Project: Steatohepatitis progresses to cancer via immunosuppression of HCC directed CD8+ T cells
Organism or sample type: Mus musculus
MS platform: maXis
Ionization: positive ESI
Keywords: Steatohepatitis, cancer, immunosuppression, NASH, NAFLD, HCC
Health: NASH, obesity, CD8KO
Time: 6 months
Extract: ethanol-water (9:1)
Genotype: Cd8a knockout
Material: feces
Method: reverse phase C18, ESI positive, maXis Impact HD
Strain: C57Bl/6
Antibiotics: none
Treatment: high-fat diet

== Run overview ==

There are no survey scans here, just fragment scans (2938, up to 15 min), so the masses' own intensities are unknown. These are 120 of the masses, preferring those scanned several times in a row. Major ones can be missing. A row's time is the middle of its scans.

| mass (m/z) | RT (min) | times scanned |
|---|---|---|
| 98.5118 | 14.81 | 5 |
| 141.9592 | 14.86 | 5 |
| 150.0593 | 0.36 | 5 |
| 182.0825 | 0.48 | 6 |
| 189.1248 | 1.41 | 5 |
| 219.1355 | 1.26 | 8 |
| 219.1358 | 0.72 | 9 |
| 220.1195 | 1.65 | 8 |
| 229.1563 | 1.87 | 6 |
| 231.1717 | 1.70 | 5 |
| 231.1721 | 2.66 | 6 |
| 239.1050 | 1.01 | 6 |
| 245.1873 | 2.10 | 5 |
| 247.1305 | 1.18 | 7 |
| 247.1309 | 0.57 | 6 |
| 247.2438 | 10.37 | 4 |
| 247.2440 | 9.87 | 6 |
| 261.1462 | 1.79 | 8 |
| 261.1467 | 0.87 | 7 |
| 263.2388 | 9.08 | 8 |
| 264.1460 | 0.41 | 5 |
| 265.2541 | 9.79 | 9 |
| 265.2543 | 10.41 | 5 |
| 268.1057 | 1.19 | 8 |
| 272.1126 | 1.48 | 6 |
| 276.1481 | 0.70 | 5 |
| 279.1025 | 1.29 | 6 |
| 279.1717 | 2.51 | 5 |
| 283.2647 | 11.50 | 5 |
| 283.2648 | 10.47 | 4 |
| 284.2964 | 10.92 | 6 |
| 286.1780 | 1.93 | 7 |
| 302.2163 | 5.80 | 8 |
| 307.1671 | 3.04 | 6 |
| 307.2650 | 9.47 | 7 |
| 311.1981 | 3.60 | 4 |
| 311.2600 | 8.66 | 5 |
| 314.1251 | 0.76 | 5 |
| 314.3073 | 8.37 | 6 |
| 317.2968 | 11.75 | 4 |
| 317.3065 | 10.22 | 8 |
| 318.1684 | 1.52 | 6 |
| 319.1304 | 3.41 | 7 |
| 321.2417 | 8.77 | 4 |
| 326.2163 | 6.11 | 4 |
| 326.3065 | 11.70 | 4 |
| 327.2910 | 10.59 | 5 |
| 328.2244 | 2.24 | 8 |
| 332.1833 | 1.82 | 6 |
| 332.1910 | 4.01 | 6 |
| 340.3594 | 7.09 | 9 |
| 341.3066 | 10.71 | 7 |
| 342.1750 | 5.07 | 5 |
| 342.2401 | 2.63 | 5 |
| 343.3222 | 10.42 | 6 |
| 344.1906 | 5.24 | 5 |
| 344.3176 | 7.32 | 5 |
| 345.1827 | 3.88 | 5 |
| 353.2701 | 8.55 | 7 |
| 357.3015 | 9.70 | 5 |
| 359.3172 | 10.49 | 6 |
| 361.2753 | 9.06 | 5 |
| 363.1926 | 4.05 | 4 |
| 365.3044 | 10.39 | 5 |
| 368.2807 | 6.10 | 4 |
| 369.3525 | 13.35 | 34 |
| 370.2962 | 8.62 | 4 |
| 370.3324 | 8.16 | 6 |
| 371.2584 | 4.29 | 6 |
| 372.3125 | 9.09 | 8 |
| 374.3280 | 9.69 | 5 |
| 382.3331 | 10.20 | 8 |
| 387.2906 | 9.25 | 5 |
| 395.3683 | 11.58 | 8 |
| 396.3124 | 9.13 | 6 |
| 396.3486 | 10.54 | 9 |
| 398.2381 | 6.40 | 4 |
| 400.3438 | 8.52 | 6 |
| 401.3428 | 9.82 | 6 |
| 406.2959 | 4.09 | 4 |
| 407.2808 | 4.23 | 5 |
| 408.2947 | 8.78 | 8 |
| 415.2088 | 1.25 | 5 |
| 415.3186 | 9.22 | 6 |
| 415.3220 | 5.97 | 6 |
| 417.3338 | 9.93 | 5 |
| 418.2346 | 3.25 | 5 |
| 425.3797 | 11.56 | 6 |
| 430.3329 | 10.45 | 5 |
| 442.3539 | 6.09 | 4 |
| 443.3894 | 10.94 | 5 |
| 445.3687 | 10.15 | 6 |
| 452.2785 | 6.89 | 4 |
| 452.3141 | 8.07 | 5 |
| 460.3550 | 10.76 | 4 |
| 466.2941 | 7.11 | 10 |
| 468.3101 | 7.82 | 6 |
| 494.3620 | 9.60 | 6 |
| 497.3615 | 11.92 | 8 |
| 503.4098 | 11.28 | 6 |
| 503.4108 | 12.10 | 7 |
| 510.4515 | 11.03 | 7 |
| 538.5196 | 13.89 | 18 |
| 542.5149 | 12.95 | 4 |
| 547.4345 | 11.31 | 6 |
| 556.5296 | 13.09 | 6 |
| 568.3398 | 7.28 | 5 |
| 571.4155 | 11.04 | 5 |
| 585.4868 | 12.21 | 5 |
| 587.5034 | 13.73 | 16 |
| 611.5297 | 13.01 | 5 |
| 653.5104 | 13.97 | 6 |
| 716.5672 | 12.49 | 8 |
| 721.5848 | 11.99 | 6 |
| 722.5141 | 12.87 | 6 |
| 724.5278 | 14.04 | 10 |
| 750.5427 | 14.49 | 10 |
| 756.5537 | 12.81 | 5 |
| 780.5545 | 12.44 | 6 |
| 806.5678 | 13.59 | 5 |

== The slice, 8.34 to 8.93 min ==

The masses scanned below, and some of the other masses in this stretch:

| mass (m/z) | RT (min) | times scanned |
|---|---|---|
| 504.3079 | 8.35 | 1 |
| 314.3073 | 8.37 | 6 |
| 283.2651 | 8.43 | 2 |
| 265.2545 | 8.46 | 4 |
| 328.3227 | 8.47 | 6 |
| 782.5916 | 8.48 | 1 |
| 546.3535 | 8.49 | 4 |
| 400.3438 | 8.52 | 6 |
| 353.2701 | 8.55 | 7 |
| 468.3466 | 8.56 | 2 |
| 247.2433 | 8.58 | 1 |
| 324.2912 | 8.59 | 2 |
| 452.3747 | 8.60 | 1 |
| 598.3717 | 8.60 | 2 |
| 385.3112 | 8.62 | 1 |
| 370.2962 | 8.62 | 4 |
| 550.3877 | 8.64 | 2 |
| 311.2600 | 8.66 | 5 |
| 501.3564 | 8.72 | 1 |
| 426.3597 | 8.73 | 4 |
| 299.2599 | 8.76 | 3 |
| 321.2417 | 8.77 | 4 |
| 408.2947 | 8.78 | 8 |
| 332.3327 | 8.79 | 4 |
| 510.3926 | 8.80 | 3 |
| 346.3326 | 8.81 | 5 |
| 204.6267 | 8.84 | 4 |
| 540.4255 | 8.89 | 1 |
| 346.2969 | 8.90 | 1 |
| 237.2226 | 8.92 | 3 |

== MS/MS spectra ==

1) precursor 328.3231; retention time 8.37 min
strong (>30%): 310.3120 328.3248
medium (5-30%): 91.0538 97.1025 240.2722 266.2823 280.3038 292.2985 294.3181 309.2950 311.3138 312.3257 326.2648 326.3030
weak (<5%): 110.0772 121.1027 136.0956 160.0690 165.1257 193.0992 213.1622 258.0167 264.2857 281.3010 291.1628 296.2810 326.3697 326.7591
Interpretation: C20H42NO2+; most likely C20H41NO2 as [M+H]+. No structure assigned.
Peak assignments: 91.0538 C7H7+; 97.1025 C7H13+; 292.2985 C20H38N+; 310.3120 C20H40NO+; 328.3248 precursor

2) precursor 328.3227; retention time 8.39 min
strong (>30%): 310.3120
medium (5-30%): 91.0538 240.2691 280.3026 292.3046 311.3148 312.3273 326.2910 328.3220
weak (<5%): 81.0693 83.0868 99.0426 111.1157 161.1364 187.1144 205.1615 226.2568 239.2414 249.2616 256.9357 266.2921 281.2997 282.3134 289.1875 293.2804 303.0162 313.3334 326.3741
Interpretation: C20H42NO2+; most likely C20H41NO2 as [M+H]+. No structure assigned.
Peak assignments: 91.0538 C7H7+; 240.2691 C16H34N+; 310.3120 C20H40NO+; 328.3220 precursor

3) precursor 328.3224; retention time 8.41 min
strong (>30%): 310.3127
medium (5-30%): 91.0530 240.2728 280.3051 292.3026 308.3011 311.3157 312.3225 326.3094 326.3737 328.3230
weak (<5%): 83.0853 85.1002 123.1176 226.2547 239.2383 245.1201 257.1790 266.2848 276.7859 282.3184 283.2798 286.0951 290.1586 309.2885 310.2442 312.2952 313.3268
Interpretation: C20H42NO2+; most likely C20H41NO2 as [M+H]+. No structure assigned.
Peak assignments: 123.1176 C9H15+; 226.2547 C15H32N+; 239.2383 C16H31O+; 266.2848 C18H36N+; 292.3026 C20H38N+; 310.3127 C20H40NO+; 328.3230 precursor

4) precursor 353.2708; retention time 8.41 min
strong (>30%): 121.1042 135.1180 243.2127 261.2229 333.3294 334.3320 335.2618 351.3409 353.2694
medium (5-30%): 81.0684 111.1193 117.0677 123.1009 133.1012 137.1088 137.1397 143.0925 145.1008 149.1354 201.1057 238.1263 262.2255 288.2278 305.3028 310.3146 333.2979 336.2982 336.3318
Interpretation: Probably MG 18:3, C21H36O4, as [M+H]+. Much of the strong signal is not assigned to this ion.

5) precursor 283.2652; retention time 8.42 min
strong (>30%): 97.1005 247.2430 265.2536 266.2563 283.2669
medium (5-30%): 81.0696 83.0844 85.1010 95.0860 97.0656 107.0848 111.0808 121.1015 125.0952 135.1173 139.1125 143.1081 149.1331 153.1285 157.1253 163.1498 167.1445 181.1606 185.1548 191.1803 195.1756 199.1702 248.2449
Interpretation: Ion formula C18H35O2+; adduct and structure open.
Peak assignments: 81.0696 C6H9+; 85.1010 C6H13+; 95.0860 C7H11+; 97.0656 C6H9O+; 97.1005 C7H13+; 107.0848 C8H11+; 111.0808 C7H11O+; 121.1015 C9H13+; 125.0952 C8H13O+; 135.1173 C10H15+; 139.1125 C9H15O+; 143.1081 C8H15O2+; 149.1331 C11H17+; 153.1285 C10H17O+; 167.1445 C11H19O+; 185.1548 C11H21O2+; 195.1756 C13H23O+; 199.1702 C12H23O2+; 247.2430 C18H31+; 265.2536 C18H33O+; 283.2669 precursor

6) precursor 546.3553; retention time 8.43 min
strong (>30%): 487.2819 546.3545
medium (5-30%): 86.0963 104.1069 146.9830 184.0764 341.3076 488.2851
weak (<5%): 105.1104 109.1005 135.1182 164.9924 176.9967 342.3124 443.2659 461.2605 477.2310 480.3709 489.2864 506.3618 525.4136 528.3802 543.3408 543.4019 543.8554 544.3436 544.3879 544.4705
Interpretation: [M+Na]+ of C26H54NO7P. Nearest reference: LPC 18:0; the fit is partial. Branching and the place of the chain on the backbone are not determined. (lysophosphatidylcholine).
Peak assignments: 86.0963 C5H12N+; 104.1069 C5H14NO+; 109.1005 C8H13+; 146.9830 C2H5NaO4P+; 341.3076 C21H41O3+; 487.2819 C23H45NaO7P+; 546.3545 precursor

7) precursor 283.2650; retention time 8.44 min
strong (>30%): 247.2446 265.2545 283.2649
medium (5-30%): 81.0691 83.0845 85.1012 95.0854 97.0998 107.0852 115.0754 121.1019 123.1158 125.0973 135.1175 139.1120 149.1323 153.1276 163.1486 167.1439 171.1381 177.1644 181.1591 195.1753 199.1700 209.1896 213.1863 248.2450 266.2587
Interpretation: Ion formula C18H35O2+; adduct and structure open.
Peak assignments: 81.0691 C6H9+; 85.1012 C6H13+; 95.0854 C7H11+; 107.0852 C8H11+; 115.0754 C6H11O2+; 121.1019 C9H13+; 125.0973 C8H13O+; 135.1175 C10H15+; 139.1120 C9H15O+; 149.1323 C11H17+; 153.1276 C10H17O+; 167.1439 C11H19O+; 171.1381 C10H19O2+; 181.1591 C12H21O+; 195.1753 C13H23O+; 199.1700 C12H23O2+; 209.1896 C14H25O+; 213.1863 C13H25O2+; 265.2545 C18H33O+; 283.2649 precursor

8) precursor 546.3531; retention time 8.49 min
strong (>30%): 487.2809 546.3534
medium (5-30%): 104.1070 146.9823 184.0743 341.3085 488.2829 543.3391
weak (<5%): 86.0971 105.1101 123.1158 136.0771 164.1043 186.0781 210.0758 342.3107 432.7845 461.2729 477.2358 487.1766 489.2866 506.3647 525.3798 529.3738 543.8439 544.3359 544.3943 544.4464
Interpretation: C26H54NO7P, [M+Na]+: LPC 18:0 or an isomer (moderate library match). Branching and the place of the chain on the backbone are not determined. Belongs to lysophosphatidylcholine.
Peak assignments: 86.0971 C5H12N+; 104.1070 C5H14NO+; 146.9823 C2H5NaO4P+; 487.2809 C23H45NaO7P+; 546.3534 precursor

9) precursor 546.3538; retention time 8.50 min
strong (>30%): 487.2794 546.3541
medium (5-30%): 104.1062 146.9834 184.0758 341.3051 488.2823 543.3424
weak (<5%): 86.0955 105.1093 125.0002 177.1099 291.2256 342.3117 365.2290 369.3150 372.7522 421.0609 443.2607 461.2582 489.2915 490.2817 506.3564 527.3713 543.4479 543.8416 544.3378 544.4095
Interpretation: C26H54NO7P, [M+Na]+: LPC 18:0 or an isomer (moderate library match). The spectrum gives chain length, not branching or attachment site. Class: lysophosphatidylcholine.
Peak assignments: 86.0955 C5H12N+; 104.1062 C5H14NO+; 146.9834 C4H4O4P+; 341.3051 C21H41O3+; 487.2794 C23H45NaO7P+; 546.3541 precursor

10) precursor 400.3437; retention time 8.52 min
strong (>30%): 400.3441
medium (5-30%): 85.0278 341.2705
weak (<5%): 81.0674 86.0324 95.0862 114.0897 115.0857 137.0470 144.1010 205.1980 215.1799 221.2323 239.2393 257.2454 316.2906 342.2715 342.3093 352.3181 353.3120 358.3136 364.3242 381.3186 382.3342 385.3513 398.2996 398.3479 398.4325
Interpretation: Lipid: CAR 16:0 (C23H45NO4, [M+H]+). The spectrum gives chain length, not branching or attachment site.
Peak assignments: 85.0278 C4H5O2+; 95.0862 C7H11+; 341.2705 C20H37O4+; 400.3441 precursor

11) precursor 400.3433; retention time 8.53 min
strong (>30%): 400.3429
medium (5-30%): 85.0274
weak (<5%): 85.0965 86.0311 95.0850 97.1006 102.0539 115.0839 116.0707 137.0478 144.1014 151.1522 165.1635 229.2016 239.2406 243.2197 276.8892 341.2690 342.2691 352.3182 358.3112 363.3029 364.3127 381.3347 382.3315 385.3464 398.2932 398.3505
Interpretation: Lipid: CAR 16:0 (C23H45NO4, [M+H]+).
Peak assignments: 85.0274 C4H5O2+; 144.1014 C7H14NO2+; 341.2690 C20H37O4+; 382.3315 C23H44NO3+; 400.3429 precursor

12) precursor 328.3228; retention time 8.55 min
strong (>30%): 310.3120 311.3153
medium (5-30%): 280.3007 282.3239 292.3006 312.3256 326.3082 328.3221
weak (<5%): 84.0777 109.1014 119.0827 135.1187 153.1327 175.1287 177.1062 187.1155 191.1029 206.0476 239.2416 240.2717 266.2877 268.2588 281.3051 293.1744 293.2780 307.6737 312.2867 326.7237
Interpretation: Ion formula C20H42NO2+; adduct and structure open.
Peak assignments: 280.3007 C19H38N+; 292.3006 C20H38N+; 310.3120 C20H40NO+; 328.3221 precursor
Candidates for C20H41NO2 [M+H]+, with the chance of each: N,N-Dimethylsphingosine, CCCCCCCCCCCCCC=CC(O)C(CO)N(C)C, p=14%; 2-(methylamino)nonadec-4-ene-1,3-diol, CCCCCCCCCCCCCCC=CC(O)C(CO)NC, p=4%; other, p=82%

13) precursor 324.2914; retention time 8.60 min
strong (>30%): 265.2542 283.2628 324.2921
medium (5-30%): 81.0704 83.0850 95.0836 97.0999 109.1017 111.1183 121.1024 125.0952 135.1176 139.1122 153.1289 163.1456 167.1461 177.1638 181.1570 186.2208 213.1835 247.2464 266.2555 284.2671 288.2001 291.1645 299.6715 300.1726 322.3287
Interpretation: Ion formula C20H38NO2+; adduct and structure open.
Peak assignments: 81.0704 C6H9+; 83.0850 C6H11+; 109.1017 C8H13+; 121.1024 C9H13+; 125.0952 C8H13O+; 135.1176 C10H15+; 139.1122 C9H15O+; 153.1289 C10H17O+; 177.1638 C13H21+; 186.2208 C12H28N+; 265.2542 C18H33O+; 283.2628 C18H35O2+; 324.2921 precursor

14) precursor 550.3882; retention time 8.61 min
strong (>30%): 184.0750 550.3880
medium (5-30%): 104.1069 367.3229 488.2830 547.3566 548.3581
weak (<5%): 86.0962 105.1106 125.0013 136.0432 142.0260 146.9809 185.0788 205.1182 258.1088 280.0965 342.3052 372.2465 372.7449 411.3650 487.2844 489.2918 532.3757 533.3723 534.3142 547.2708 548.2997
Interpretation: [M+H]+ of LPC 20:1, C28H56NO7P.
Peak assignments: 86.0962 C5H12N+; 104.1069 C5H14NO+; 367.3229 C23H43O3+; 550.3880 precursor

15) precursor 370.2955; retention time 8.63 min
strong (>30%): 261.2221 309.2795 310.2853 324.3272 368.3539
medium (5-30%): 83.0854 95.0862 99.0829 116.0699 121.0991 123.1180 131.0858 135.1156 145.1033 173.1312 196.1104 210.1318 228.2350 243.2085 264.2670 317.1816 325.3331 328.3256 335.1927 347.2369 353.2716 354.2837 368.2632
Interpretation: This mass peaks at the same time as that of scan 4, and the two masses fit one molecule, C21H36O4, as [M+H]+ there and [M+NH4]+ here. The ion is then C21H40NO4+.
Peak assignments: 83.0854 C6H11+; 95.0862 C7H11+; 116.0699 C5H10NO2+; 123.1180 C9H15+; 131.0858 C10H11+; 196.1104 C11H16O3+•; 261.2221 C18H29O+; 309.2795 C20H37O2+; 353.2716 C21H37O4+

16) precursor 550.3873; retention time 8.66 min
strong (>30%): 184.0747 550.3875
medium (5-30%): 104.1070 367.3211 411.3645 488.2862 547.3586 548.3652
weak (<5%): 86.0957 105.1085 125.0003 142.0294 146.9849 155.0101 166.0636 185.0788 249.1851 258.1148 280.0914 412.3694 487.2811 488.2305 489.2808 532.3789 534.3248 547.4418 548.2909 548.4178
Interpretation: LPC 20:1, C28H56NO7P, [M+H]+; lysophosphatidylcholine by its class-specific fragments.
Peak assignments: 104.1070 C5H14NO+; 125.0003 C2H6O4P+; 184.0747 C5H15NO4P+; 367.3211 C23H43O3+; 550.3875 precursor

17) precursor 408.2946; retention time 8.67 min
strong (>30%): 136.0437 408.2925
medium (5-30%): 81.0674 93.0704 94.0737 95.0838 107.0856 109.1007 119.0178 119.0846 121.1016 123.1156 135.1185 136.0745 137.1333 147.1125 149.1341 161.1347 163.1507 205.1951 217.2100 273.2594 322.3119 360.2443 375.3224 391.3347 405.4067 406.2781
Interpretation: C24H42NO2S+; most likely C24H41NO2S as [M+H]+. No structure assigned. Likely class: Prenol lipids.
Peak assignments: 93.0704 C7H9+; 107.0856 C8H11+; 109.1007 C8H13+; 119.0846 C9H11+; 121.1016 C9H13+; 136.0437 C4H10NO2S+; 137.1333 C10H17+; 205.1951 C15H25+; 273.2594 C20H33+; 322.3119 C21H40NO+; 408.2925 precursor
Candidates for C24H41NO2S [M+H]+, with the chance of each: COC(=O)C(N)CSCC=C(C)CCC=C(C)CCC=C(C)CCC=C(C)C, p=33%; COC(=O)C(CS)NCC=C(C)CCC=C(C)CCC=C(C)CCC=C(C)C, p=5%; COC(=O)C(N)CSC(C=C(C)CCC=C(C)C)CC=C(C)CCC=C(C)C, p=3%; other, p=59%

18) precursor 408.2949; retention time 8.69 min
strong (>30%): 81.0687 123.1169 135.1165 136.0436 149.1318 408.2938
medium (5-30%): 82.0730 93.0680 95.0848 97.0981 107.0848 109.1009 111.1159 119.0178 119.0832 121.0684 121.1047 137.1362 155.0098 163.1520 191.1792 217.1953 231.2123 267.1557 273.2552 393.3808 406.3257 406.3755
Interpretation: C24H42NO2S+; most likely C24H41NO2S as [M+H]+. No structure assigned. Likely class: Prenol lipids.
Peak assignments: 95.0848 C7H11+; 107.0848 C8H11+; 109.1009 C8H13+; 111.1159 C8H15+; 121.0684 C5H13OS+; 123.1169 C9H15+; 135.1165 C10H15+; 136.0436 C4H10NO2S+; 149.1318 C11H17+; 191.1792 C14H23+; 217.1953 C16H25+; 231.2123 C17H27+; 408.2938 precursor
Candidates for C24H41NO2S [M+H]+, with the chance of each: COC(=O)C(N)CSCC=C(C)CCC=C(C)CCC=C(C)CCC=C(C)C, p=33%; COC(=O)C(CS)NCC=C(C)CCC=C(C)CCC=C(C)CCC=C(C)C, p=5%; COC(=O)C(N)CSC(C=C(C)CCC=C(C)C)CC=C(C)CCC=C(C)C, p=3%; other, p=59%

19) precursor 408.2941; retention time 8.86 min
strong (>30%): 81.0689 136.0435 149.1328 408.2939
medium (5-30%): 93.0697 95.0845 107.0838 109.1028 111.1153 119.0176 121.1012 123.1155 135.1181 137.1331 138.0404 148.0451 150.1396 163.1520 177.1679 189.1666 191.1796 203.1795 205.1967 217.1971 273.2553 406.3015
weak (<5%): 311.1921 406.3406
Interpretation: C24H42NO2S+; most likely C24H41NO2S as [M+H]+. No structure assigned. Likely class: Prenol lipids.
Peak assignments: 81.0689 C6H9+; 93.0697 C7H9+; 95.0845 C7H11+; 121.1012 C9H13+; 135.1181 C10H15+; 136.0435 C4H10NO2S+; 137.1331 C10H17+; 149.1328 C11H17+; 189.1666 C11H25S+; 191.1796 C14H23+; 203.1795 C15H23+; 205.1967 C15H25+; 217.1971 C16H25+; 408.2939 precursor
Candidates for C24H41NO2S [M+H]+, with the chance of each: COC(=O)C(N)CSCC=C(C)CCC=C(C)CCC=C(C)CCC=C(C)C, p=33%; COC(=O)C(CS)NCC=C(C)CCC=C(C)CCC=C(C)CCC=C(C)C, p=5%; COC(=O)C(N)CSC(C=C(C)CCC=C(C)C)CC=C(C)CCC=C(C)C, p=3%; other, p=59%

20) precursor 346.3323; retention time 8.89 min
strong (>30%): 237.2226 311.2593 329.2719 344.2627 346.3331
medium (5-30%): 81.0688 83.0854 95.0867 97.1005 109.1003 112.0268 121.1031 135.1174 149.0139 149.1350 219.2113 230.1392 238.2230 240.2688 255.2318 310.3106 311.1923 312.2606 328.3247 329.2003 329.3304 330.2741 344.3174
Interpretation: Tentative composition C20H44NO3+. Much of the strong signal is not assigned to this ion.

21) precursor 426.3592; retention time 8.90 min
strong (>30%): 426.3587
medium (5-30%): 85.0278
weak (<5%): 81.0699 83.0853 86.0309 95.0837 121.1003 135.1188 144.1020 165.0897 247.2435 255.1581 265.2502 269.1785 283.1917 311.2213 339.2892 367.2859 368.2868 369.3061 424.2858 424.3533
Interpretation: Lipid CAR 18:1 (C25H47NO4, [M+H]+), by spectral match. Belongs to acylcarnitine.
Peak assignments: 85.0278 C4H5O2+; 144.1020 C7H14NO2+; 247.2435 C18H31+; 255.1581 C14H23O4+; 283.1917 C16H27O4+; 311.2213 C18H31O4+; 367.2859 C22H39O4+; 426.3587 precursor

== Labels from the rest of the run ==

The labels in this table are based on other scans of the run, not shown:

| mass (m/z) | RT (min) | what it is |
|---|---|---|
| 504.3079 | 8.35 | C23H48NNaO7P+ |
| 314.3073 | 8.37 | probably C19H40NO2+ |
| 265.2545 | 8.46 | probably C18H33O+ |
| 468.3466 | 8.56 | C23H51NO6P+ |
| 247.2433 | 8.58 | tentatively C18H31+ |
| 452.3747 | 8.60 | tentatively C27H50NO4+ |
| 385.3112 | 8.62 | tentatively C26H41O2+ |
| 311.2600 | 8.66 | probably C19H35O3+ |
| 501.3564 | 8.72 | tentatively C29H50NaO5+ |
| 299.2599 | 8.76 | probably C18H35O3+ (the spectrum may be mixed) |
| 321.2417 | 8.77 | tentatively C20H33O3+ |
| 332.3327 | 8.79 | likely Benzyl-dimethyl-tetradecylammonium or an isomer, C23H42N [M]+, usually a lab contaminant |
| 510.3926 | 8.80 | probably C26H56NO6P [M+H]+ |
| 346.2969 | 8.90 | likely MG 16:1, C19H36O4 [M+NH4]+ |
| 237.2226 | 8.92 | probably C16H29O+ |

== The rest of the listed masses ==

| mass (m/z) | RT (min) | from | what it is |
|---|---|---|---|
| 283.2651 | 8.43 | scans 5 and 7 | C18H35O2+ |
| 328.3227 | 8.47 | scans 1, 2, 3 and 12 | probably C20H41NO2 [M+H]+ |
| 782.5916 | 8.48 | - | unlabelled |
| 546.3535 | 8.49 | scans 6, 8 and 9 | tentatively LPC 18:0 or an isomer, C26H54NO7P [M+Na]+ |
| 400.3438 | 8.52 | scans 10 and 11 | CAR 16:0, C23H45NO4 [M+H]+ |
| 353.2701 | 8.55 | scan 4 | likely MG 18:3, C21H36O4 [M+H]+ (the spectrum may be mixed) |
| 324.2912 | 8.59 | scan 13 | C20H38NO2+ |
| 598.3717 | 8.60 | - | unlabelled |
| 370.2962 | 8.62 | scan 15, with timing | probably [M+NH4]+ of the molecule that gives 353.2701 (likely MG 18:3) |
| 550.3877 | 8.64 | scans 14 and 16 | LPC 20:1, C28H56NO7P [M+H]+ |
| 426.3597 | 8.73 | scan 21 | putatively CAR 18:1, C25H47NO4 [M+H]+ |
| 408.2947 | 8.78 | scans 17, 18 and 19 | probably C24H41NO2S [M+H]+ |
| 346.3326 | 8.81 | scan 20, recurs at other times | tentatively C20H44NO3+ (the spectrum may be mixed) (perhaps background, or a peak's tail) |
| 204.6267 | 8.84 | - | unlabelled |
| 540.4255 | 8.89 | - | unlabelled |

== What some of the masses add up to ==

- At 8.55 min, 2 masses probably come from one molecule, likely MG 18:3 (C21H36O4): 353.2701 [M+H]+ and 370.2962 [M+NH4]+.